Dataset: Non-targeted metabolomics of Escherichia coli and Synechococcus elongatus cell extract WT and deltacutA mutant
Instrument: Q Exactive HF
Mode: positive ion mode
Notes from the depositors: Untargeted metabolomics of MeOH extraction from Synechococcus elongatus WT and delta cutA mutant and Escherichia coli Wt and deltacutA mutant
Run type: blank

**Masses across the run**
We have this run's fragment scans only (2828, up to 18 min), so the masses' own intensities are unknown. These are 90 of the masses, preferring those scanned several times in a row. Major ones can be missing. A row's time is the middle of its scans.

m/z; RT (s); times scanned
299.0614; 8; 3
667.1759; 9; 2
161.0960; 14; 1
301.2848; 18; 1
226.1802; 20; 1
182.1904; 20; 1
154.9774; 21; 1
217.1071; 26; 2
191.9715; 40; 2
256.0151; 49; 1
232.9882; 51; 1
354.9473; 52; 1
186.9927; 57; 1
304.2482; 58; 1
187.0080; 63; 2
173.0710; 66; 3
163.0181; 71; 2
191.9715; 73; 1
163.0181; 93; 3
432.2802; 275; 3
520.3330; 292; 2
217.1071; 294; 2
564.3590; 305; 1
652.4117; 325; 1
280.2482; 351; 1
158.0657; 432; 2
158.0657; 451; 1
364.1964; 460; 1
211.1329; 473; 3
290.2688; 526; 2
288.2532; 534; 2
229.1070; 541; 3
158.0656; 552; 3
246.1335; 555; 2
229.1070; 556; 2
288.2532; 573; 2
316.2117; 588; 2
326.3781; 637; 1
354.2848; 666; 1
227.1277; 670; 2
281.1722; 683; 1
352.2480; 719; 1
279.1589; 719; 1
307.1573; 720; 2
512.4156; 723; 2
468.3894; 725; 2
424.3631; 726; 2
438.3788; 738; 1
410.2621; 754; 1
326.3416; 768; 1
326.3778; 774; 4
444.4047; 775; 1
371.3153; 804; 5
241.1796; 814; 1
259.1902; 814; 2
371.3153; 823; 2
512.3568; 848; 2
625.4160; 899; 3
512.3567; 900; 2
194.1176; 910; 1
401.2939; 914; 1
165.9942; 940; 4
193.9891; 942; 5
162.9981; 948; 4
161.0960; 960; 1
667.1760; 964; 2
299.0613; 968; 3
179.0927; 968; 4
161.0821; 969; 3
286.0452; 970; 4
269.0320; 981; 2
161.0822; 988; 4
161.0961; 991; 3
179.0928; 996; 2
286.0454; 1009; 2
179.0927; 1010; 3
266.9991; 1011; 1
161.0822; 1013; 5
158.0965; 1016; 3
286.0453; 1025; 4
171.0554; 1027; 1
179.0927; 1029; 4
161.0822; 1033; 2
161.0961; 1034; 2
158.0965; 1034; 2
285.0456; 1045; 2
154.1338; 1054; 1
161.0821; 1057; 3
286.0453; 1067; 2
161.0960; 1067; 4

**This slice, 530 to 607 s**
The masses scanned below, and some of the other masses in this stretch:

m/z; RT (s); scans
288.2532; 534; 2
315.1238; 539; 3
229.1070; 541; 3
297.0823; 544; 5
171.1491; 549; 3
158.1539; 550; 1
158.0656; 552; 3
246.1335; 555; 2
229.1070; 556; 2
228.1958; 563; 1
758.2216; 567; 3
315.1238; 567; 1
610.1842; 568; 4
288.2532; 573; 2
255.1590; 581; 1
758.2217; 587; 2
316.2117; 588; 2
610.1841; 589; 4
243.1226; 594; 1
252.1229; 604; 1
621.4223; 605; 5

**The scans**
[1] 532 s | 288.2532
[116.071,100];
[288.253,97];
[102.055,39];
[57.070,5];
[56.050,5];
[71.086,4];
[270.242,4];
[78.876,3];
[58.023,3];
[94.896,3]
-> [M+H]+ of C16H33NO3; probably 2-(dodecylamino)-3-hydroxybutanoic acid, CCCCCCCCCCCCNC(C(=O)O)C(C)O or a near isomer.
Peaks:
  m/z 56.050 C3H6N+
  m/z 57.070 C4H9+
  m/z 71.086 C5H11+
  m/z 102.055 C4H8NO2+
  m/z 116.071 C5H10NO2+
  m/z 288.253 C16H34NO3+ (precursor)
Structure candidates for C16H33NO3 [M+H]+, most likely first:
  2-(dodecylamino)-3-hydroxybutanoic acid, CCCCCCCCCCCCNC(C(=O)O)C(C)O (0.34)
  3-[2-hydroxydodecyl(methyl)amino]propanoic acid, CCCCCCCCCCC(O)CN(C)CCC(=O)O (0.06)
  not listed (0.60)

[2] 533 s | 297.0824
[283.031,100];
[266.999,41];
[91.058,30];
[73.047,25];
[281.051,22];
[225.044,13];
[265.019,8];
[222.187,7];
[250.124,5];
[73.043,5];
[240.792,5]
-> Probably not a sample metabolite as such: iron adduct ion, FeC10H25O4S+.

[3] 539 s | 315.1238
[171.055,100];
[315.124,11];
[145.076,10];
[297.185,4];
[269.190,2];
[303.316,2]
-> C19H15N4O+; most likely C19H14N4O as [M+H]+. No structure assigned.
Peaks:
  m/z 145.076 C9H9N2+
  m/z 171.055 C10H7N2O+
  m/z 315.124 C19H15N4O+ (precursor)
Structure candidates for C19H14N4O [M+H]+, most likely first:
  1,3-di(quinolin-6-yl)urea, O=C(Nc1ccc2ncccc2c1)Nc1ccc2ncccc2c1 (0.27)
  1,3-di(quinolin-8-yl)urea, O=C(Nc1cccc2cccnc12)Nc1cccc2cccnc12 (0.07)
  1,3-di(isoquinolin-5-yl)urea, O=C(Nc1cccc2cnccc12)Nc1cccc2cnccc12 (0.04)
  1,3-di(quinolin-5-yl)urea, O=C(Nc1cccc2ncccc12)Nc1cccc2ncccc12 (0.03)
  not listed (0.59)

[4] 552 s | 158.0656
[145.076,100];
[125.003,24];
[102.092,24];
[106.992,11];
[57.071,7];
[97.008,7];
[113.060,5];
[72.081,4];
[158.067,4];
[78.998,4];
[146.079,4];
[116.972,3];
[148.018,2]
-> Unknown.

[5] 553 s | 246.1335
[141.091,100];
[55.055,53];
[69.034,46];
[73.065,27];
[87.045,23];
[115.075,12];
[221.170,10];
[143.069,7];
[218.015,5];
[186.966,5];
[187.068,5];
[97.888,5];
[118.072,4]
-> Ion formula C11H20NO5+; adduct and structure open.
Peaks:
  m/z 55.055 C4H7+
  m/z 69.034 C4H5O+
  m/z 73.065 C4H9O+
  m/z 87.045 C4H7O2+
  m/z 115.075 C6H11O2+
  m/z 141.091 C8H13O2+

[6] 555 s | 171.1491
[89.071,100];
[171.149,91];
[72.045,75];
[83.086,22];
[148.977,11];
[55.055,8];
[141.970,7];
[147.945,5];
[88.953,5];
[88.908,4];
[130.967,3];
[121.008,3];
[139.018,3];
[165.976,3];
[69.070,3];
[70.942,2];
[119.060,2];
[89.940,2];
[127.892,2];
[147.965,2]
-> C9H19N2O+; most likely C9H18N2O as [M+H]+. No structure assigned.
Peaks:
  m/z 55.055 C4H7+
  m/z 72.045 C3H6NO+ loss of C6H13N
  m/z 83.086 C6H11+ loss of C3H8N2O
  m/z 89.071 C3H9N2O+ loss of C6H10
  m/z 171.149 C9H19N2O+ (precursor)
Structure candidates for C9H18N2O [M+H]+, most likely first:
  3-Cyclohexyl-1,1-dimethylurea, CN(C)C(=O)NC1CCCCC1 (0.27)
  not listed (0.73)

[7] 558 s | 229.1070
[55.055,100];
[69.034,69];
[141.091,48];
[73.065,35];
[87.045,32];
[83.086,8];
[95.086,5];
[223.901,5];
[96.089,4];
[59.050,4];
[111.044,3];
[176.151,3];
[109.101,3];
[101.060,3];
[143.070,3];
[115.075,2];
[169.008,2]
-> C11H17O5+; most likely C11H16O5 as [M+H]+. No structure assigned. Likely class: Carboxylic acids and derivatives.
Peaks:
  m/z 55.055 C4H7+
  m/z 69.034 C4H5O+
  m/z 73.065 C4H9O+
  m/z 83.086 C6H11+
  m/z 87.045 C4H7O2+
  m/z 95.086 C7H11+
  m/z 141.091 C8H13O2+ loss of C3H4O3

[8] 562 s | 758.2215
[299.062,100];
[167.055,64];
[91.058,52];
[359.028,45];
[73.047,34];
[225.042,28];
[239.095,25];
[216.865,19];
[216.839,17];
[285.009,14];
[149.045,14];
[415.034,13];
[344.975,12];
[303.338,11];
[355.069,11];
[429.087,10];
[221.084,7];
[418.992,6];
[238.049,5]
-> Likely siloxane background ion.

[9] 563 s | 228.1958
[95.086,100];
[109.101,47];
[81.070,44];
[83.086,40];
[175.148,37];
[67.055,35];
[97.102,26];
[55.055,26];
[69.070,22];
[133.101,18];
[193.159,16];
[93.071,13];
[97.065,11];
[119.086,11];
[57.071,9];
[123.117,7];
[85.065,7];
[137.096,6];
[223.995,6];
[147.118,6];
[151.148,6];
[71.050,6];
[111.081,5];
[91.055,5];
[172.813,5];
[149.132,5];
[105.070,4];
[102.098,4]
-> Ion formula C13H26NO2+; adduct and structure open. Likely class: Fatty Acyls.
Peaks:
  m/z 55.055 C4H7+
  m/z 57.071 C4H9+
  m/z 67.055 C5H7+
  m/z 69.070 C5H9+
  m/z 71.050 C4H7O+
  m/z 81.070 C6H9+
  m/z 83.086 C6H11+
  m/z 85.065 C5H9O+
  m/z 91.055 C7H7+
  m/z 93.071 C7H9+
  m/z 95.086 C7H11+
  m/z 97.065 C6H9O+
  m/z 97.102 C7H13+
  m/z 105.070 C8H9+
  m/z 109.101 C8H13+
  m/z 111.081 C7H11O+
  m/z 119.086 C9H11+
  m/z 123.117 C9H15+
  m/z 133.101 C10H13+
  m/z 149.132 C11H17+
  m/z 151.148 C11H19+ loss of C2H7NO2
  m/z 175.148 C13H19+ loss of 2 H2O + NH3
  m/z 193.159 C13H21O+ loss of H2O + NH3

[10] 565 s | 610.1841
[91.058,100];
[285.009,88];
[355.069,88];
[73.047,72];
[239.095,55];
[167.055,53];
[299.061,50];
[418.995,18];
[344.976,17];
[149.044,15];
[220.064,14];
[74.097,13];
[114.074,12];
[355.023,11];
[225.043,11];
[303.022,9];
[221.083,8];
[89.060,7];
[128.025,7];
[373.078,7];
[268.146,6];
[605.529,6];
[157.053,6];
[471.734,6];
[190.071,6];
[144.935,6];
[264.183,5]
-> Likely siloxane background ion.

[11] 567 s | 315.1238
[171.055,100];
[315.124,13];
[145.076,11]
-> C19H15N4O+; most likely C19H14N4O as [M+H]+. No structure assigned.
Peaks:
  m/z 145.076 C9H9N2+
  m/z 171.055 C10H7N2O+
  m/z 315.124 C19H15N4O+ (precursor)
Structure candidates for C19H14N4O [M+H]+, most likely first:
  1,3-di(quinolin-6-yl)urea, O=C(Nc1ccc2ncccc2c1)Nc1ccc2ncccc2c1 (0.27)
  1,3-di(quinolin-8-yl)urea, O=C(Nc1cccc2cccnc12)Nc1cccc2cccnc12 (0.07)
  1,3-di(isoquinolin-5-yl)urea, O=C(Nc1cccc2cnccc12)Nc1cccc2cnccc12 (0.04)
  1,3-di(quinolin-5-yl)urea, O=C(Nc1cccc2ncccc12)Nc1cccc2ncccc12 (0.03)
  not listed (0.59)

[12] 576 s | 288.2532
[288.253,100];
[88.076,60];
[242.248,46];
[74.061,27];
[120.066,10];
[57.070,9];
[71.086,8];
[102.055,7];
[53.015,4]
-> C16H34NO3+; most likely C16H33NO3 as [M+H]+. No structure assigned. Likely class: Carboxylic acids and derivatives.
Peaks:
  m/z 57.070 C4H9+
  m/z 71.086 C5H11+
  m/z 74.061 C3H8NO+
  m/z 88.076 C4H10NO+
  m/z 102.055 C4H8NO2+
  m/z 120.066 C4H10NO3+
  m/z 242.248 C15H32NO+ loss of CH2O2
  m/z 288.253 C16H34NO3+ (precursor)
Structure candidates for C16H33NO3 [M+H]+, most likely first:
  2-[dodecyl(2-hydroxyethyl)amino]acetic acid, CCCCCCCCCCCCN(CCO)CC(=O)O (0.25)
  not listed (0.75)

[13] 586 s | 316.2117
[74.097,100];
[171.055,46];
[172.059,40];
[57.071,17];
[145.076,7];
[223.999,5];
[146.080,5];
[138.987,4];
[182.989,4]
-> Low-mass fragments fit 145.076 C9H9N2+, 74.097 C4H12N+.

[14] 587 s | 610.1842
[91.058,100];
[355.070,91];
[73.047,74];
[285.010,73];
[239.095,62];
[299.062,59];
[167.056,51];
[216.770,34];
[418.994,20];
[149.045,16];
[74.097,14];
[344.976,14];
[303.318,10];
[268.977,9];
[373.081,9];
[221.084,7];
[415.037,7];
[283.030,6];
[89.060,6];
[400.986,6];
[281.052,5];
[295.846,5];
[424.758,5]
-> Likely siloxane background ion.

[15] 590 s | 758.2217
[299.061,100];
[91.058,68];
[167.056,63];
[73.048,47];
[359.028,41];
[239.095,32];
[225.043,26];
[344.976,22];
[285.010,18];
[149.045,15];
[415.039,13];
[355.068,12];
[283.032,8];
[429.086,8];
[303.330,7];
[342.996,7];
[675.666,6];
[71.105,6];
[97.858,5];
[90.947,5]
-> Likely siloxane background ion.

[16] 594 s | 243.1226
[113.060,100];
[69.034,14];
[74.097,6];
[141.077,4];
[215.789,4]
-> [M+H]+ of C12H18O5; best candidate, uncertain: C=C(C)C(=O)OCCOCCOC(=O)C(=C)C.
Peaks:
  m/z 69.034 C4H5O+
  m/z 113.060 C6H9O2+
Structure candidates for C12H18O5 [M+H]+, most likely first:
  C=C(C)C(=O)OCCOCCOC(=O)C(=C)C (0.69)
  not listed (0.31)

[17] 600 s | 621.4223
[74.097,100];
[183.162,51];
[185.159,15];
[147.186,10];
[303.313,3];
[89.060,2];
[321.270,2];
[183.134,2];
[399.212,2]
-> Formula candidates: C33H57N4O7+ 0.08. Low-mass fragments fit 74.097 C4H12N+.

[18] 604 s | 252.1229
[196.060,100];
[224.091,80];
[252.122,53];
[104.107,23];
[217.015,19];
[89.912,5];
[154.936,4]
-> Precursor loses C2H4 to 224.091, C4H8 to 196.060. Low-mass fragments fit 104.107 C5H14NO+.

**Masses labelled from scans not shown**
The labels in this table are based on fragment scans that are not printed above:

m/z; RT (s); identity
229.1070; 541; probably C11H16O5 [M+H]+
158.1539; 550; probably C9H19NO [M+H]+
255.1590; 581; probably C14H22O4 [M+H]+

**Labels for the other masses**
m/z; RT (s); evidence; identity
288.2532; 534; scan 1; likely 2-(dodecylamino)-3-hydroxybutanoic acid or an isomer, C16H33NO3 [M+H]+
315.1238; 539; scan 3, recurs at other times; probably C19H14N4O [M+H]+ (perhaps background, or a peak's tail)
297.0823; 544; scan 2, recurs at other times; probably an iron adduct ion (perhaps background, or a peak's tail)
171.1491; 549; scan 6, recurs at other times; probably C9H18N2O [M+H]+ (perhaps background, or a peak's tail)
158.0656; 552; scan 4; unknown
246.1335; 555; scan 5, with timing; probably [M+NH4]+ of the molecule that gives 229.1070 (C11H16O5)
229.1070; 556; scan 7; probably C11H16O5 [M+H]+
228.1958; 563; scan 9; C13H26NO2+
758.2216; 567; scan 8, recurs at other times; probably a siloxane background ion (perhaps background, or a peak's tail)
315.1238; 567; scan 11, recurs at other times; probably C19H14N4O [M+H]+ (perhaps background, or a peak's tail)
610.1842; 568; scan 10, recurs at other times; probably a siloxane background ion (perhaps background, or a peak's tail)
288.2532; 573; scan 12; probably C16H33NO3 [M+H]+
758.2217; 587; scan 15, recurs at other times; probably a siloxane background ion (perhaps background, or a peak's tail)
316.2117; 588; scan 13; unknown
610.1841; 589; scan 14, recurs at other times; probably a siloxane background ion (perhaps background, or a peak's tail)
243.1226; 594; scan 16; tentatively C=C(C)C(=O)OCCOCCOC(=O)C(=C)C, C12H18O5 [M+H]+, usually a lab contaminant
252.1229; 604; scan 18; unknown
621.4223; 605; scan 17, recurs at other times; unknown (perhaps background, or a peak's tail)

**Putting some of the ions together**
- At 556 s, 2 masses probably come from one molecule, C11H16O5: 229.1070 [M+H]+ and 246.1335 [M+NH4]+.